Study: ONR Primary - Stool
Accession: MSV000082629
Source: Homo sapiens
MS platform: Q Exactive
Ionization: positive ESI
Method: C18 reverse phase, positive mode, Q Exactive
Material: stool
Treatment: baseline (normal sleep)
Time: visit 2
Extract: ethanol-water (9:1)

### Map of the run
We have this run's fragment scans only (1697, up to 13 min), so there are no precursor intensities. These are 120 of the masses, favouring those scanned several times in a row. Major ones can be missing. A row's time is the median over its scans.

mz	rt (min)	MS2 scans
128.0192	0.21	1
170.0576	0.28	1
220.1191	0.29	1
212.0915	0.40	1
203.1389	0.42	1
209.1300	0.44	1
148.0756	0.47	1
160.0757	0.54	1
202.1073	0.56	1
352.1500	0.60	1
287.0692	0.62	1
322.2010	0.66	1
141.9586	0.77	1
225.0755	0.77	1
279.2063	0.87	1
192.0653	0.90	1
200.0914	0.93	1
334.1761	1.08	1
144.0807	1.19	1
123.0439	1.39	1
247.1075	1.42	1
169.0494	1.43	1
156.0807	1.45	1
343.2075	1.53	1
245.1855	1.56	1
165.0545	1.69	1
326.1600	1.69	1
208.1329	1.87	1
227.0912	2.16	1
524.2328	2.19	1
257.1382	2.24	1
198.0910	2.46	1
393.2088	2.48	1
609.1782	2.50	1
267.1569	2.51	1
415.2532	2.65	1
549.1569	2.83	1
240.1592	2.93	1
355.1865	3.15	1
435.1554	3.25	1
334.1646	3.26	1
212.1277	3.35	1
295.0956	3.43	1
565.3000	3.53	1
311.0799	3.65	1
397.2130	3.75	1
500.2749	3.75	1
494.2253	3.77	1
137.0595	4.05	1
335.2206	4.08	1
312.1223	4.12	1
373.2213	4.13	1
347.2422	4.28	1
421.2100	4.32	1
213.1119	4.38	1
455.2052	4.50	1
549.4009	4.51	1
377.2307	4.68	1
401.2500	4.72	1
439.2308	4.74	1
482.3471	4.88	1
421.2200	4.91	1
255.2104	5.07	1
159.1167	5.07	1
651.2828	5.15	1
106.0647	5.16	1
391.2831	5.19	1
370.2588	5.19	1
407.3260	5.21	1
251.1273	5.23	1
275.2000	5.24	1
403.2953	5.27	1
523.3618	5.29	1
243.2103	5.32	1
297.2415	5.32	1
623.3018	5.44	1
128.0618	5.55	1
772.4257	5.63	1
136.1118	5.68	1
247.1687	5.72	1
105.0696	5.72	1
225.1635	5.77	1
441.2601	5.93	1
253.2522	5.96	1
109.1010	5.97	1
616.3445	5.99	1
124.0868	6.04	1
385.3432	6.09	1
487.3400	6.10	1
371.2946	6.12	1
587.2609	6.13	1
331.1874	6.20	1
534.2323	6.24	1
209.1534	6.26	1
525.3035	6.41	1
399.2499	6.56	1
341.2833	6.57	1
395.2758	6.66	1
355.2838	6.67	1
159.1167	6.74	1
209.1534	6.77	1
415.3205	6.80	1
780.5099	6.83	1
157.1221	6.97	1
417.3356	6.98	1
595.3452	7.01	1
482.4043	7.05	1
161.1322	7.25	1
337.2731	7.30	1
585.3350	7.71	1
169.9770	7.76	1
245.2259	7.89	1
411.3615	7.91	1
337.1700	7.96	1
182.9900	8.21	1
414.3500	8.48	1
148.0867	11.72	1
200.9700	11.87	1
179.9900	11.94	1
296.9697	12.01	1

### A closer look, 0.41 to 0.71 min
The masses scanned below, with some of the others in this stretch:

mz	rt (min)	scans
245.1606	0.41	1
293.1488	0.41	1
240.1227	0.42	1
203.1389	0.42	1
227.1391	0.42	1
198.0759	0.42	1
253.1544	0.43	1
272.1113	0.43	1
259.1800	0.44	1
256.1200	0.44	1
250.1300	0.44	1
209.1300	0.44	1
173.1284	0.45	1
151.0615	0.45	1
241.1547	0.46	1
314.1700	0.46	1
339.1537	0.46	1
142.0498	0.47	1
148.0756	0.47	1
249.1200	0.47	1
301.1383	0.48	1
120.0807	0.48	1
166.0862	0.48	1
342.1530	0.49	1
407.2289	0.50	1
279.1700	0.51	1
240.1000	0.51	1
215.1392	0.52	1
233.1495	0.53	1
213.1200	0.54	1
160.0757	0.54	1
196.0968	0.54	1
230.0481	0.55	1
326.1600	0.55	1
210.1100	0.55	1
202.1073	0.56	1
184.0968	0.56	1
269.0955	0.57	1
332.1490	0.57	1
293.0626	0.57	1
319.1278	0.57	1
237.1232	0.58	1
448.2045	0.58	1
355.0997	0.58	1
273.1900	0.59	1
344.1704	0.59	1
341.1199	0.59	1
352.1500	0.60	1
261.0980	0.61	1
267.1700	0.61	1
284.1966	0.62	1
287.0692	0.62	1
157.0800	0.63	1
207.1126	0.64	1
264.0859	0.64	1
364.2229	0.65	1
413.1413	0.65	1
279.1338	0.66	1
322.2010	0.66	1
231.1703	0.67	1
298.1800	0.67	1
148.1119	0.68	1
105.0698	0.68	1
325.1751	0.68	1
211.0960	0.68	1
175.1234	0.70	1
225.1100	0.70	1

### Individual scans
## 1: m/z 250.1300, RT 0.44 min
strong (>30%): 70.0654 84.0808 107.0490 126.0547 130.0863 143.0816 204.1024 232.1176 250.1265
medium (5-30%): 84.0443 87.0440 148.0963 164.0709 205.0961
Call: By mass alone: 143.0816 C6H11N2O2+, 130.0863 C6H12NO2+, 87.0440 C4H7O2+, 84.0808 C5H10N+, 84.0443 C4H6NO+, 70.0654 C4H8N+.

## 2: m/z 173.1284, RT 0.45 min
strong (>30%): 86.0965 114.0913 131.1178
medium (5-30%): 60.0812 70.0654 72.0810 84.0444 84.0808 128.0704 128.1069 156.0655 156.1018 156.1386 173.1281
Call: Ion formula C8H17N2O2+; adduct and structure open. Estimated probability 1.00. Class: Carboxylic acids and derivatives.
Fragment ions:
- 60.0812 C3H10N+
- 70.0654 C4H8N+
- 72.0810 C4H10N+
- 84.0444 C4H6NO+ (C4H11NO lost)
- 84.0808 C5H10N+ (C3H7NO2 lost)
- 86.0965 C5H12N+ (C3H5NO2 lost)
- 114.0913 C6H12NO+ (C2H5NO lost)
- 128.0704 C6H10NO2+ (C2H7N lost)
- 128.1069 C7H14NO+ (CH3NO lost)
- 131.1178 C6H15N2O+ (C2H2O lost)
- 156.1018 C8H14NO2+ (NH3 lost)
- 173.1281 precursor

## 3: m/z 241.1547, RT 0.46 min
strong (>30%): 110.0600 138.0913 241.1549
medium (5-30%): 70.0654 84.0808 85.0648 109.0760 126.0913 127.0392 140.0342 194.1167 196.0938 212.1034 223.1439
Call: Tentative composition C12H21N2O3+. Estimated probability 0.86.
Fragment ions:
- 70.0654 C4H8N+
- 84.0808 C5H10N+
- 85.0648 C5H9O+
- 109.0760 C6H9N2+
- 110.0600 C6H8NO+
- 126.0913 C7H12NO+
- 127.0392 C6H7O3+
- 138.0913 C8H12NO+
- 140.0342 C6H6NO3+
- 194.1167 C11H16NO2+ (CH5NO lost)
- 223.1439 C12H19N2O2+ (H2O lost)
- 241.1549 precursor

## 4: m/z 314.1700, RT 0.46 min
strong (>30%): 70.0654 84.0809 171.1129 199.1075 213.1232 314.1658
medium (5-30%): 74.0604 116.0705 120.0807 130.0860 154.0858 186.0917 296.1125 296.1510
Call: [M+H]+ of C14H23N3O5; probably Thr-Pro-Pro, CC(O)C(N)C(=O)N1CCCC1C(=O)N1CCCC1C(=O)O or a near isomer. Estimated probability 0.73. Class: Polypeptides.
Fragment ions:
- 70.0654 C4H8N+
- 74.0604 C3H8NO+
- 84.0809 C5H10N+
- 116.0705 C5H10NO2+
- 120.0807 C8H10N+
- 130.0860 C6H12NO2+
- 154.0858 C8H12NO2+
- 171.1129 C8H15N2O2+
- 186.0917 C12H12NO+
- 199.1075 C9H15N2O3+
- 213.1232 C10H17N2O3+

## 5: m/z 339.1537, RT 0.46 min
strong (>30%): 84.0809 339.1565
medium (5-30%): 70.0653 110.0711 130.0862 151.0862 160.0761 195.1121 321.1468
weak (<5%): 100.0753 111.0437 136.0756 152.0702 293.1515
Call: Likely formula C16H22N2O6 ([M+H]+, ion C16H23N2O6+). Estimated probability 0.78.
Fragment ions:
- 70.0653 C4H8N+
- 84.0809 C5H10N+
- 100.0753 C5H10NO+
- 111.0437 C6H7O2+
- 130.0862 C6H12NO2+
- 136.0756 C8H10NO+
- 151.0862 C8H11N2O+
- 152.0702 C8H10NO2+
- 160.0761 C10H10NO+
- 195.1121 C10H15N2O2+
- 339.1565 precursor

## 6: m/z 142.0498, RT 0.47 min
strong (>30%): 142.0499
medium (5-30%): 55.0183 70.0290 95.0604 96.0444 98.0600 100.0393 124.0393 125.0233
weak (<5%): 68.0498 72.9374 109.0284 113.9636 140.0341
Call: Ion formula C6H8NO3+; adduct and structure open. Estimated probability 0.97.
Fragment ions:
- 55.0183 C3H3O+ (C3H5NO2 lost)
- 68.0498 C4H6N+ (C2H2O3 lost)
- 70.0290 C3H4NO+ (C3H4O2 lost)
- 96.0444 C5H6NO+ (CH2O2 lost)
- 98.0600 C5H8NO+ (CO2 lost)
- 100.0393 C4H6NO2+ (C2H2O lost)
- 124.0393 C6H6NO2+ (H2O lost)
- 125.0233 C6H5O3+ (NH3 lost)
- 142.0499 precursor

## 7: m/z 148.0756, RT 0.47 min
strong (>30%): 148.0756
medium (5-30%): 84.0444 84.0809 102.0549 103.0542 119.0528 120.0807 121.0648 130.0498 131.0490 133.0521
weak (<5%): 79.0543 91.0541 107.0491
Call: Ion formula C9H10NO+; adduct and structure open. Estimated probability 1.00.
Fragment ions:
- 79.0543 C6H7+ (C3H3NO lost)
- 84.0444 C4H6NO+ (C5H4 lost)
- 91.0541 C7H7+ (C2H3NO lost)
- 103.0542 C8H7+ (CH3NO lost)
- 107.0491 C7H7O+ (C2H3N lost)
- 120.0807 C8H10N+ (CO lost)
- 121.0648 C8H9O+ (HCN lost)
- 131.0490 C9H7O+ (NH3 lost)
- 133.0521 C8H7NO+•
- 148.0756 precursor

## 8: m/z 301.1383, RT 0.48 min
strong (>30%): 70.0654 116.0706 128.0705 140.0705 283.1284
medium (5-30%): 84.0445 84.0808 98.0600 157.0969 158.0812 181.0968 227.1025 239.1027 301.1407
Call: Likely formula C13H20N2O6 ([M+H]+, ion C13H21N2O6+). Estimated probability 0.81.
Fragment ions:
- 70.0654 C4H8N+
- 84.0445 C4H6NO+
- 84.0808 C5H10N+
- 98.0600 C5H8NO+
- 116.0706 C5H10NO2+
- 128.0705 C6H10NO2+
- 140.0705 C7H10NO2+
- 157.0969 C7H13N2O2+
- 158.0812 C7H12NO3+
- 181.0968 C9H13N2O2+
- 227.1025 C10H15N2O4+ (C3H6O2 lost)
- 239.1027 C11H15N2O4+ (C2H6O2 lost)
- 283.1284 C13H19N2O5+ (H2O lost)
- 301.1407 precursor

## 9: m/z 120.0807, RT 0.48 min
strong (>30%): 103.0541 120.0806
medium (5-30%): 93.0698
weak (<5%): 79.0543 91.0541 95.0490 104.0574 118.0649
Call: Ion formula C8H10N+; adduct and structure open. Possibly formed in the source. Estimated probability 1.00.
Fragment ions:
- 91.0541 C7H7+ (CH3N lost)
- 93.0698 C7H9+ (HCN lost)
- 103.0541 C8H7+ (NH3 lost)
- 120.0806 precursor

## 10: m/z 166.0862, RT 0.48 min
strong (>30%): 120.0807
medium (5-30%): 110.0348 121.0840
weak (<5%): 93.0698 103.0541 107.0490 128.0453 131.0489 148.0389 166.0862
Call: Putatively Phenylalanine (C9H11NO2, [M+H]+): NC(Cc1ccccc1)C(=O)O. Class: Carboxylic acids and derivatives.
Fragment ions:
- 93.0698 C7H9+ (C2H3NO2 lost)
- 103.0541 C8H7+ (CH5NO2 lost)
- 107.0490 C7H7O+ (C2H5NO lost)
- 120.0807 C8H10N+ (CH2O2 lost)
- 131.0489 C9H7O+ (H2O + NH3 lost)
- 166.0862 precursor

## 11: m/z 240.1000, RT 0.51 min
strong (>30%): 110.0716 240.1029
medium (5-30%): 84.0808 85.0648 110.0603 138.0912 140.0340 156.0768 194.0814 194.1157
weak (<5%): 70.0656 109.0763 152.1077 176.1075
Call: By mass alone: 138.0912 C8H12NO+, 110.0716 C5H8N3+, 110.0603 C6H8NO+, 109.0763 C6H9N2+, 85.0648 C5H9O+, 84.0808 C5H10N+, 70.0656 C4H8N+.

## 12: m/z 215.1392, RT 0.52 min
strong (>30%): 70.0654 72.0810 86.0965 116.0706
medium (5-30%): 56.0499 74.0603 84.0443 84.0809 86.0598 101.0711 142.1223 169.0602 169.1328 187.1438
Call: Likely formula C10H18N2O3 ([M+H]+, ion C10H19N2O3+). A better scan would help confirm this. Estimated probability 0.76.
Fragment ions:
- 56.0499 C3H6N+
- 70.0654 C4H8N+
- 72.0810 C4H10N+
- 74.0603 C3H8NO+
- 84.0443 C4H6NO+
- 84.0809 C5H10N+
- 86.0598 C4H8NO+
- 86.0965 C5H12N+
- 101.0711 C4H9N2O+
- 116.0706 C5H10NO2+ (C5H9NO lost)
- 142.1223 C8H16NO+ (C2H3NO2 lost)
- 169.1328 C9H17N2O+ (CH2O2 lost)
- 187.1438 C9H19N2O2+ (CO lost)

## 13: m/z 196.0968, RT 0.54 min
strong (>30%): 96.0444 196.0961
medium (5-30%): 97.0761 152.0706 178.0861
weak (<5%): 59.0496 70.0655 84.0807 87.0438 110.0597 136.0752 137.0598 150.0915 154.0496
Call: Ion formula C10H14NO3+; adduct and structure open. Estimated probability 1.00.
Fragment ions:
- 59.0496 C3H7O+
- 70.0655 C4H8N+
- 96.0444 C5H6NO+
- 137.0598 C8H9O2+ (C2H5NO lost)
- 150.0915 C9H12NO+ (CH2O2 lost)
- 152.0706 C8H10NO2+ (C2H4O lost)
- 178.0861 C10H12NO2+ (H2O lost)
- 196.0961 precursor

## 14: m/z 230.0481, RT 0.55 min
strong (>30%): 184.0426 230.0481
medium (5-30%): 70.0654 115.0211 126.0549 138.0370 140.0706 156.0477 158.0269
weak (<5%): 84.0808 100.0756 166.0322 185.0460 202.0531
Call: Likely formula C9H11NO4S ([M+H]+, ion C9H12NO4S+). Estimated probability 0.77. Class: Carboxylic acids and derivatives.
Fragment ions:
- 70.0654 C4H8N+
- 84.0808 C5H10N+
- 115.0211 C5H7OS+
- 126.0549 C6H8NO2+
- 138.0370 C7H8NS+ (C2H4O4 lost)
- 140.0706 C7H10NO2+ (C2H2O2S lost)
- 156.0477 C7H10NOS+ (C2H2O3 lost)
- 158.0269 C6H8NO2S+ (C3H4O2 lost)
- 184.0426 C8H10NO2S+ (CH2O2 lost)
- 202.0531 C8H12NO3S+ (CO lost)
- 230.0481 precursor
Possible structures for C9H11NO4S [M+H]+ (probability):
- CC1=C(C)C(=O)N(C(CS)C(=O)O)C1=O (in silico): 7%
- CC1=C(O)C(=O)C2(C)SCC(C(=O)O)N12: 5%
- other: 88%

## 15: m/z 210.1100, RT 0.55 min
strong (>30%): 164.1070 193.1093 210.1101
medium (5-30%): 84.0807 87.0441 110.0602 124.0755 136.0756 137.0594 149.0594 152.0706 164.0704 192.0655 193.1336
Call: Ion formula C9H17NNaO3+; adduct and structure open. This ion alone may not settle the call.

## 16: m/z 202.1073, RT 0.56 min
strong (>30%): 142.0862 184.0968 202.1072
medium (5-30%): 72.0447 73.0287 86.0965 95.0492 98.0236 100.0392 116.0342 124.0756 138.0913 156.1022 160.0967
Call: Putatively pantothenic acid (C9H17NO5, [M+H-H2O]+): CC(C)(CO)C(O)C(=O)NCCC(=O)O. Compound class: Organic oxygen compounds / Organooxygen compounds.
Fragment ions:
- 72.0447 C3H6NO+
- 73.0287 C3H5O2+
- 86.0965 C5H12N+
- 95.0492 C6H7O+
- 98.0236 C4H4NO2+
- 100.0392 C4H6NO2+
- 116.0342 C4H6NO3+ (piece *C(=O)NCCC(=O)O)
- 124.0756 C7H10NO+ (C2H6O3 lost)
- 142.0862 C7H12NO2+ (C2H4O2 lost)
- 156.1022 C8H14NO2+ (CH2O2 lost)
- 160.0967 C7H14NO3+ (C2H2O lost)
- 184.0968 C9H14NO3+ (H2O lost)
- 202.1072 precursor

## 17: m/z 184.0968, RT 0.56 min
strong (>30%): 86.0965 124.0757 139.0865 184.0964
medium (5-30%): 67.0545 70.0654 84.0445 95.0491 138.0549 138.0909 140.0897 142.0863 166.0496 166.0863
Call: Elutes with scan 16, and together they fit one molecule, C9H17NO5, as [M+H-H2O]+ there and [M+H-2H2O]+ here. The ion is then C9H14NO3+.
Fragment ions:
- 67.0545 C5H7+
- 70.0654 C4H8N+
- 84.0445 C4H6NO+
- 86.0965 C5H12N+ (C4H2O3 lost)
- 95.0491 C6H7O+ (C3H7NO2 lost)
- 124.0757 C7H10NO+ (C2H4O2 lost)
- 138.0549 C7H8NO2+ (C2H6O lost)
- 138.0909 C8H12NO+ (CH2O2 lost)
- 142.0863 C7H12NO2+ (C2H2O lost)
- 166.0863 C9H12NO2+ (H2O lost)
- 184.0964 precursor

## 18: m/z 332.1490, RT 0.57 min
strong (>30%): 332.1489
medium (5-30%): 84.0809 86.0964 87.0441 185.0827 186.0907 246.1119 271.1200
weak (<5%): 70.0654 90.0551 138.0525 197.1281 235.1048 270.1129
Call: Tentative composition C18H22NO5+. Estimated probability 0.72.
Fragment ions:
- 70.0654 C4H8N+
- 84.0809 C5H10N+
- 86.0964 C5H12N+
- 87.0441 C4H7O2+
- 90.0551 C3H8NO2+
- 185.0827 C12H11NO+•
- 186.0907 C12H12NO+
- 246.1119 C14H16NO3+ (C4H6O2 lost)
- 270.1129 C16H16NO3+ (C2H6O2 lost)
- 271.1200 C16H17NO3+•
- 332.1489 precursor

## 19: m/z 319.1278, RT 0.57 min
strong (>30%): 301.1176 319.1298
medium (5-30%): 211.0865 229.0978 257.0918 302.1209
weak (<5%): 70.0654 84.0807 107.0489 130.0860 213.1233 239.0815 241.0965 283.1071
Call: Tentative composition C16H19N2O5+. Estimated probability 0.81.
Fragment ions:
- 70.0654 C4H8N+
- 84.0807 C5H10N+
- 211.0865 C13H11N2O+
- 229.0978 C13H13N2O2+ (C3H6O3 lost)
- 257.0918 C14H13N2O3+ (C2H6O2 lost)
- 301.1176 C16H17N2O4+ (H2O lost)
- 319.1298 precursor
Possible structures for C16H18N2O5 [M+H]+ (probability):
- OCc1cc2c([nH]c3ccccc32)c(C(O)C(O)C(O)CO)n1: 6%
- 1-(1H-perimidin-2-yl)pentane-1,2,3,4,5-pentol, OCC(O)C(O)C(O)C(O)C1=Nc2cccc3cccc(c23)N1: 5%
- other: 89%

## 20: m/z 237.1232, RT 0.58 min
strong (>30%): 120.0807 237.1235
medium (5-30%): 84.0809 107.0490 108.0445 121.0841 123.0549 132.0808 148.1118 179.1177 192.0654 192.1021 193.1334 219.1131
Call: Likely formula C12H16N2O3 ([M+H]+, ion C12H17N2O3+). Estimated probability 0.82.
Fragment ions:
- 84.0809 C5H10N+
- 107.0490 C7H7O+
- 108.0445 C6H6NO+
- 120.0807 C8H10N+
- 123.0549 C6H7N2O+
- 132.0808 C9H10N+
- 148.1118 C10H14N+ (C2H3NO3 lost)
- 179.1177 C10H15N2O+ (C2H2O2 lost)
- 192.0654 C10H10NO3+ (C2H7N lost)
- 192.1021 C11H14NO2+ (CH3NO lost)
- 193.1334 C11H17N2O+ (CO2 lost)
- 219.1131 C12H15N2O2+ (H2O lost)
- 237.1235 precursor

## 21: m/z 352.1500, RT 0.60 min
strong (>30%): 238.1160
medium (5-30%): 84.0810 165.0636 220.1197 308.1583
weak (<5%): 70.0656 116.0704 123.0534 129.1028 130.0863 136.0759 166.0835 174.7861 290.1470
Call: Ranked ion formulas (unconfirmed): C16H22N3O6+, score 0.71. If right, neutral C16H21N3O6, [M+H]+. Assuming C16H22N3O6+: assigned ions: 130.0863 C6H12NO2+, 84.0810 C5H10N+.

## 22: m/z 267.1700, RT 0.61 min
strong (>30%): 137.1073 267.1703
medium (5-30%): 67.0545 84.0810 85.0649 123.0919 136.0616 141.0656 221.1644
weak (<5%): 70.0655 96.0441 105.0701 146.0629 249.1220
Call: Ion formula C14H23N2O3+; adduct and structure open. Estimated probability 0.99.
Fragment ions:
- 67.0545 C5H7+
- 70.0655 C4H8N+
- 84.0810 C5H10N+
- 85.0649 C5H9O+
- 96.0441 C5H6NO+
- 105.0701 C8H9+
- 123.0919 C7H11N2+
- 137.1073 C8H13N2+
- 141.0656 C6H9N2O2+
- 221.1644 C13H21N2O+ (CH2O2 lost)
- 267.1703 precursor

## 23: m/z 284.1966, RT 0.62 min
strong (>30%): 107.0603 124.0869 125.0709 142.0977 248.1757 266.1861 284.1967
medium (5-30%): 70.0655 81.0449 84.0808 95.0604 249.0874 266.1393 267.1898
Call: Likely formula C14H25N3O3 ([M+H]+, ion C14H26N3O3+). Estimated probability 0.97.
Fragment ions:
- 70.0655 C4H8N+
- 81.0449 C4H5N2+
- 84.0808 C5H10N+
- 95.0604 C5H7N2+
- 107.0603 C6H7N2+
- 124.0869 C6H10N3+
- 125.0709 C6H9N2O+
- 142.0977 C6H12N3O+
- 248.1757 C14H22N3O+ (2 H2O lost)
- 266.1861 C14H24N3O2+ (H2O lost)
- 284.1967 precursor
Possible structures for C14H25N3O3 [M+H]+ (probability):
- CCCCCC(O)CC(=O)NC(CO)Cc1cnc[nH]1 (in silico): 7%
- CCC(O)CCCCC(=O)NC(CO)Cc1cnc[nH]1 (in silico): 3%
- O=C(CCCCCCCO)NC(CO)Cc1cnc[nH]1 (in silico): 3%
- other: 87%

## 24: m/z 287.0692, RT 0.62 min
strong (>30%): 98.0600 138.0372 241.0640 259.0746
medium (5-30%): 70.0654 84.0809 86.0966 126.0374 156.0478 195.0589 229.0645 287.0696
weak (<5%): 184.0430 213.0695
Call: Likely formula C11H14N2O5S ([M+H]+, ion C11H15N2O5S+). Estimated probability 0.75.
Fragment ions:
- 70.0654 C4H8N+
- 84.0809 C5H10N+
- 86.0966 C5H12N+
- 98.0600 C5H8NO+
- 126.0374 C6H8NS+
- 138.0372 C7H8NS+
- 156.0478 C7H10NOS+
- 184.0430 C8H10NO2S+
- 195.0589 C9H11N2OS+ (C2H4O4 lost)
- 213.0695 C9H13N2O2S+ (C2H2O3 lost)
- 229.0645 C9H13N2O3S+ (C2H2O2 lost)
- 241.0640 C10H13N2O3S+ (CH2O2 lost)
- 259.0746 C10H15N2O4S+ (CO lost)
- 287.0696 precursor

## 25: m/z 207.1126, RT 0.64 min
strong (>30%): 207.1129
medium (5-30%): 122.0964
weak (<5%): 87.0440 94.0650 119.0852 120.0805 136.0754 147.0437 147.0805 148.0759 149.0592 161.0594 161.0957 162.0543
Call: Ion formula C11H15N2O2+; adduct and structure open. Estimated probability 0.95.
Fragment ions:
- 87.0440 C4H7O2+
- 94.0650 C6H8N+
- 119.0852 C9H11+ (C2H4N2O2 lost)
- 120.0805 C8H10N+ (C3H5NO2 lost)
- 122.0964 C8H12N+ (C3H3NO2 lost)
- 136.0754 C8H10NO+ (C3H5NO lost)
- 147.0437 C9H7O2+ (C2H8N2 lost)
- 147.0805 C10H11O+ (CH4N2O lost)
- 148.0759 C9H10NO+ (C2H5NO lost)
- 149.0592 C9H9O2+ (C2H6N2 lost)
- 161.0594 C10H9O2+ (CH6N2 lost)
- 162.0543 C9H8NO2+ (C2H7N lost)
- 207.1129 precursor
Possible structures for C11H14N2O2 [M+H]+ (probability):
- O=c1cccc2n1CC1CC2CN(O)C1: 15%
- 2-(6-oxo-1H-pyridin-3-yl)piperidine-1-carbaldehyde, O=CN1CCCCC1c1ccc(=O)[nH]c1: 11%
- other: 74%

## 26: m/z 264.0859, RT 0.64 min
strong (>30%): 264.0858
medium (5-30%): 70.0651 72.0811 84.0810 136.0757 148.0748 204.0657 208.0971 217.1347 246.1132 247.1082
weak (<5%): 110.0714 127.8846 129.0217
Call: Neutral losses: C2H4O2 to 204.0657. By mass alone: 136.0757 C8H10NO+, 110.0714 C5H8N3+, 84.0810 C5H10N+, 72.0811 C4H10N+, 70.0651 C4H8N+.

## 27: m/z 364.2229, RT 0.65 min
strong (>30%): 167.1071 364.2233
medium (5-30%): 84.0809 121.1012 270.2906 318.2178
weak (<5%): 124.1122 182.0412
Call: Best formula C19H29N3O4 as [M+H]+; not identified further.
Fragment ions:
- 84.0809 C5H10N+
- 121.1012 C9H13+
- 124.1122 C8H14N+
- 167.1071 C10H15O2+
- 318.2178 C18H28N3O2+ (CH2O2 lost)
- 364.2233 precursor

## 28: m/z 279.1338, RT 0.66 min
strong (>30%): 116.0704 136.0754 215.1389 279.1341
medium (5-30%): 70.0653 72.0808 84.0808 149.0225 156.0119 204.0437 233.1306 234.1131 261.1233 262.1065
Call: Likely formula C14H18N2O4 ([M+H]+, ion C14H19N2O4+). Estimated probability 0.91. Class: Carboxylic acids and derivatives.
Fragment ions:
- 70.0653 C4H8N+
- 72.0808 C4H10N+
- 84.0808 C5H10N+
- 116.0704 C5H10NO2+
- 136.0754 C8H10NO+
- 149.0225 C8H5O3+
- 234.1131 C13H16NO3+ (CH3NO lost)
- 261.1233 C14H17N2O3+ (H2O lost)
- 262.1065 C14H16NO4+ (NH3 lost)
- 279.1341 precursor

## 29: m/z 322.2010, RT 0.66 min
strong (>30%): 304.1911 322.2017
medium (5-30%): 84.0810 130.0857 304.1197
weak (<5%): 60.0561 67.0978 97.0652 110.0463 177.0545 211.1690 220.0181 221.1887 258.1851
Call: Ion formula C18H28NO4+; adduct and structure open. Estimated probability 0.94.
Fragment ions:
- 84.0810 C5H10N+
- 97.0652 C6H9O+
- 130.0857 C6H12NO2+
- 177.0545 C10H9O3+
- 211.1690 C13H23O2+
- 258.1851 C17H24NO+ (CH2O2 + H2O lost)
- 304.1911 C18H26NO3+ (H2O lost)
- 322.2017 precursor

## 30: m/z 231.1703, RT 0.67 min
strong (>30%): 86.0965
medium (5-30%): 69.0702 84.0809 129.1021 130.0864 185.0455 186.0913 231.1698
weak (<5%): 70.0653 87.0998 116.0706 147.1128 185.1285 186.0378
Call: Likely formula C11H22N2O3 ([M+H]+, ion C11H23N2O3+). Estimated probability 0.98. Class: Carboxylic acids and derivatives.
Fragment ions:
- 69.0702 C5H9+
- 84.0809 C5H10N+
- 86.0965 C5H12N+
- 129.1021 C6H13N2O+
- 130.0864 C6H12NO2+
- 231.1698 precursor

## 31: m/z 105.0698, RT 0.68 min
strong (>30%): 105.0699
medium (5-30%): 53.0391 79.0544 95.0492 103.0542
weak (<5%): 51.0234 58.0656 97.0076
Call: Ion formula C8H9+; adduct and structure open. Estimated probability 1.00.
Fragment ions:
- 53.0391 C4H5+ (C4H4 lost)
- 79.0544 C6H7+ (C2H2 lost)
- 105.0699 precursor

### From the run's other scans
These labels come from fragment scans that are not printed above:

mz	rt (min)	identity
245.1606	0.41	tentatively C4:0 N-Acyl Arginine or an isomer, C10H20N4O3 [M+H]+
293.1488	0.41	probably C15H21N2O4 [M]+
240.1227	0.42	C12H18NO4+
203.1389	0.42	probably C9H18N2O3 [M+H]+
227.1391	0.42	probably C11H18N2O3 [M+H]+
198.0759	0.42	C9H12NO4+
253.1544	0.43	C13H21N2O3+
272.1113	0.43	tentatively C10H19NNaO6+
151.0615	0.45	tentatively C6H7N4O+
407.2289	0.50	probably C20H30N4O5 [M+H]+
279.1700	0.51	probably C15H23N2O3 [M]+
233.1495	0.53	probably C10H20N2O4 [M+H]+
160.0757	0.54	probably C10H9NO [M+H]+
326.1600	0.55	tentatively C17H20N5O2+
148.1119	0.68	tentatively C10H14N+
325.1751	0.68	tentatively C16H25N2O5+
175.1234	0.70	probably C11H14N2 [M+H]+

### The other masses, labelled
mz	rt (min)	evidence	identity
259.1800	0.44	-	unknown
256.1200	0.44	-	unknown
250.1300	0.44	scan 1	unknown
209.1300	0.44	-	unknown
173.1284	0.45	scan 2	C8H17N2O2+
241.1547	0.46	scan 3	tentatively C12H21N2O3+
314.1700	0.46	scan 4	likely Thr-Pro-Pro or an isomer, C14H23N3O5 [M+H]+
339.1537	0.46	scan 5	probably C16H22N2O6 [M+H]+
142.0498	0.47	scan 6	C6H8NO3+
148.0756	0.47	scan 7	C9H10NO+
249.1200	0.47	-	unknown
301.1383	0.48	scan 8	probably C13H20N2O6 [M+H]+
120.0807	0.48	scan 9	C8H10N+
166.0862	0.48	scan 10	putatively Phenylalanine, C9H11NO2 [M+H]+
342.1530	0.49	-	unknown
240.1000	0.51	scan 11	unknown
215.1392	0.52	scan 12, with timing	probably [M+H-H2O]+ of the molecule that gives 233.1495 (C10H20N2O4)
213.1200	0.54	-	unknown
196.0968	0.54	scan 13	C10H14NO3+
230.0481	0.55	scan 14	probably C9H11NO4S [M+H]+
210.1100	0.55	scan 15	probably C9H17NNaO3+
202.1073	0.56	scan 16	putatively pantothenic acid, C9H17NO5 [M+H-H2O]+
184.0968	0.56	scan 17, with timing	probably [M+H-2H2O]+ of the molecule that gives 202.1073 (putatively pantothenic acid)
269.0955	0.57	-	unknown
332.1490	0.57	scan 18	tentatively C18H22NO5+
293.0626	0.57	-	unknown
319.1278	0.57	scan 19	tentatively C16H19N2O5+
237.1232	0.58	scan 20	probably C12H16N2O3 [M+H]+
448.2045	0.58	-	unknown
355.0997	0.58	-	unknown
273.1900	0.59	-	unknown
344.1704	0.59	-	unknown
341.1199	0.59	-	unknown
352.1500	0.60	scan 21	unknown
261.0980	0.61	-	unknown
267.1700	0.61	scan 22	C14H23N2O3+
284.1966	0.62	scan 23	probably C14H25N3O3 [M+H]+
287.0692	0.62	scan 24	probably C11H14N2O5S [M+H]+
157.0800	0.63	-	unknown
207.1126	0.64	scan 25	C11H15N2O2+
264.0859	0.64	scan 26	unknown
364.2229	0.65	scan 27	probably C19H29N3O4 [M+H]+
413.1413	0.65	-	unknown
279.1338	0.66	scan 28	probably C14H18N2O4 [M+H]+
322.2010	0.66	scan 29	C18H28NO4+
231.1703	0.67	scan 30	probably C11H22N2O3 [M+H]+
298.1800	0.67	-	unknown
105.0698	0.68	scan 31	C8H9+
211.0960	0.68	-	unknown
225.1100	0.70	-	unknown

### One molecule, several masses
- At 0.53 min, 2 masses probably come from one molecule, C10H20N2O4: 233.1495 [M+H]+ and 215.1392 [M+H-H2O]+.
- At 0.56 min, 2 masses probably come from one molecule, putatively pantothenic acid (C9H17NO5): 202.1073 [M+H-H2O]+ and 184.0968 [M+H-2H2O]+.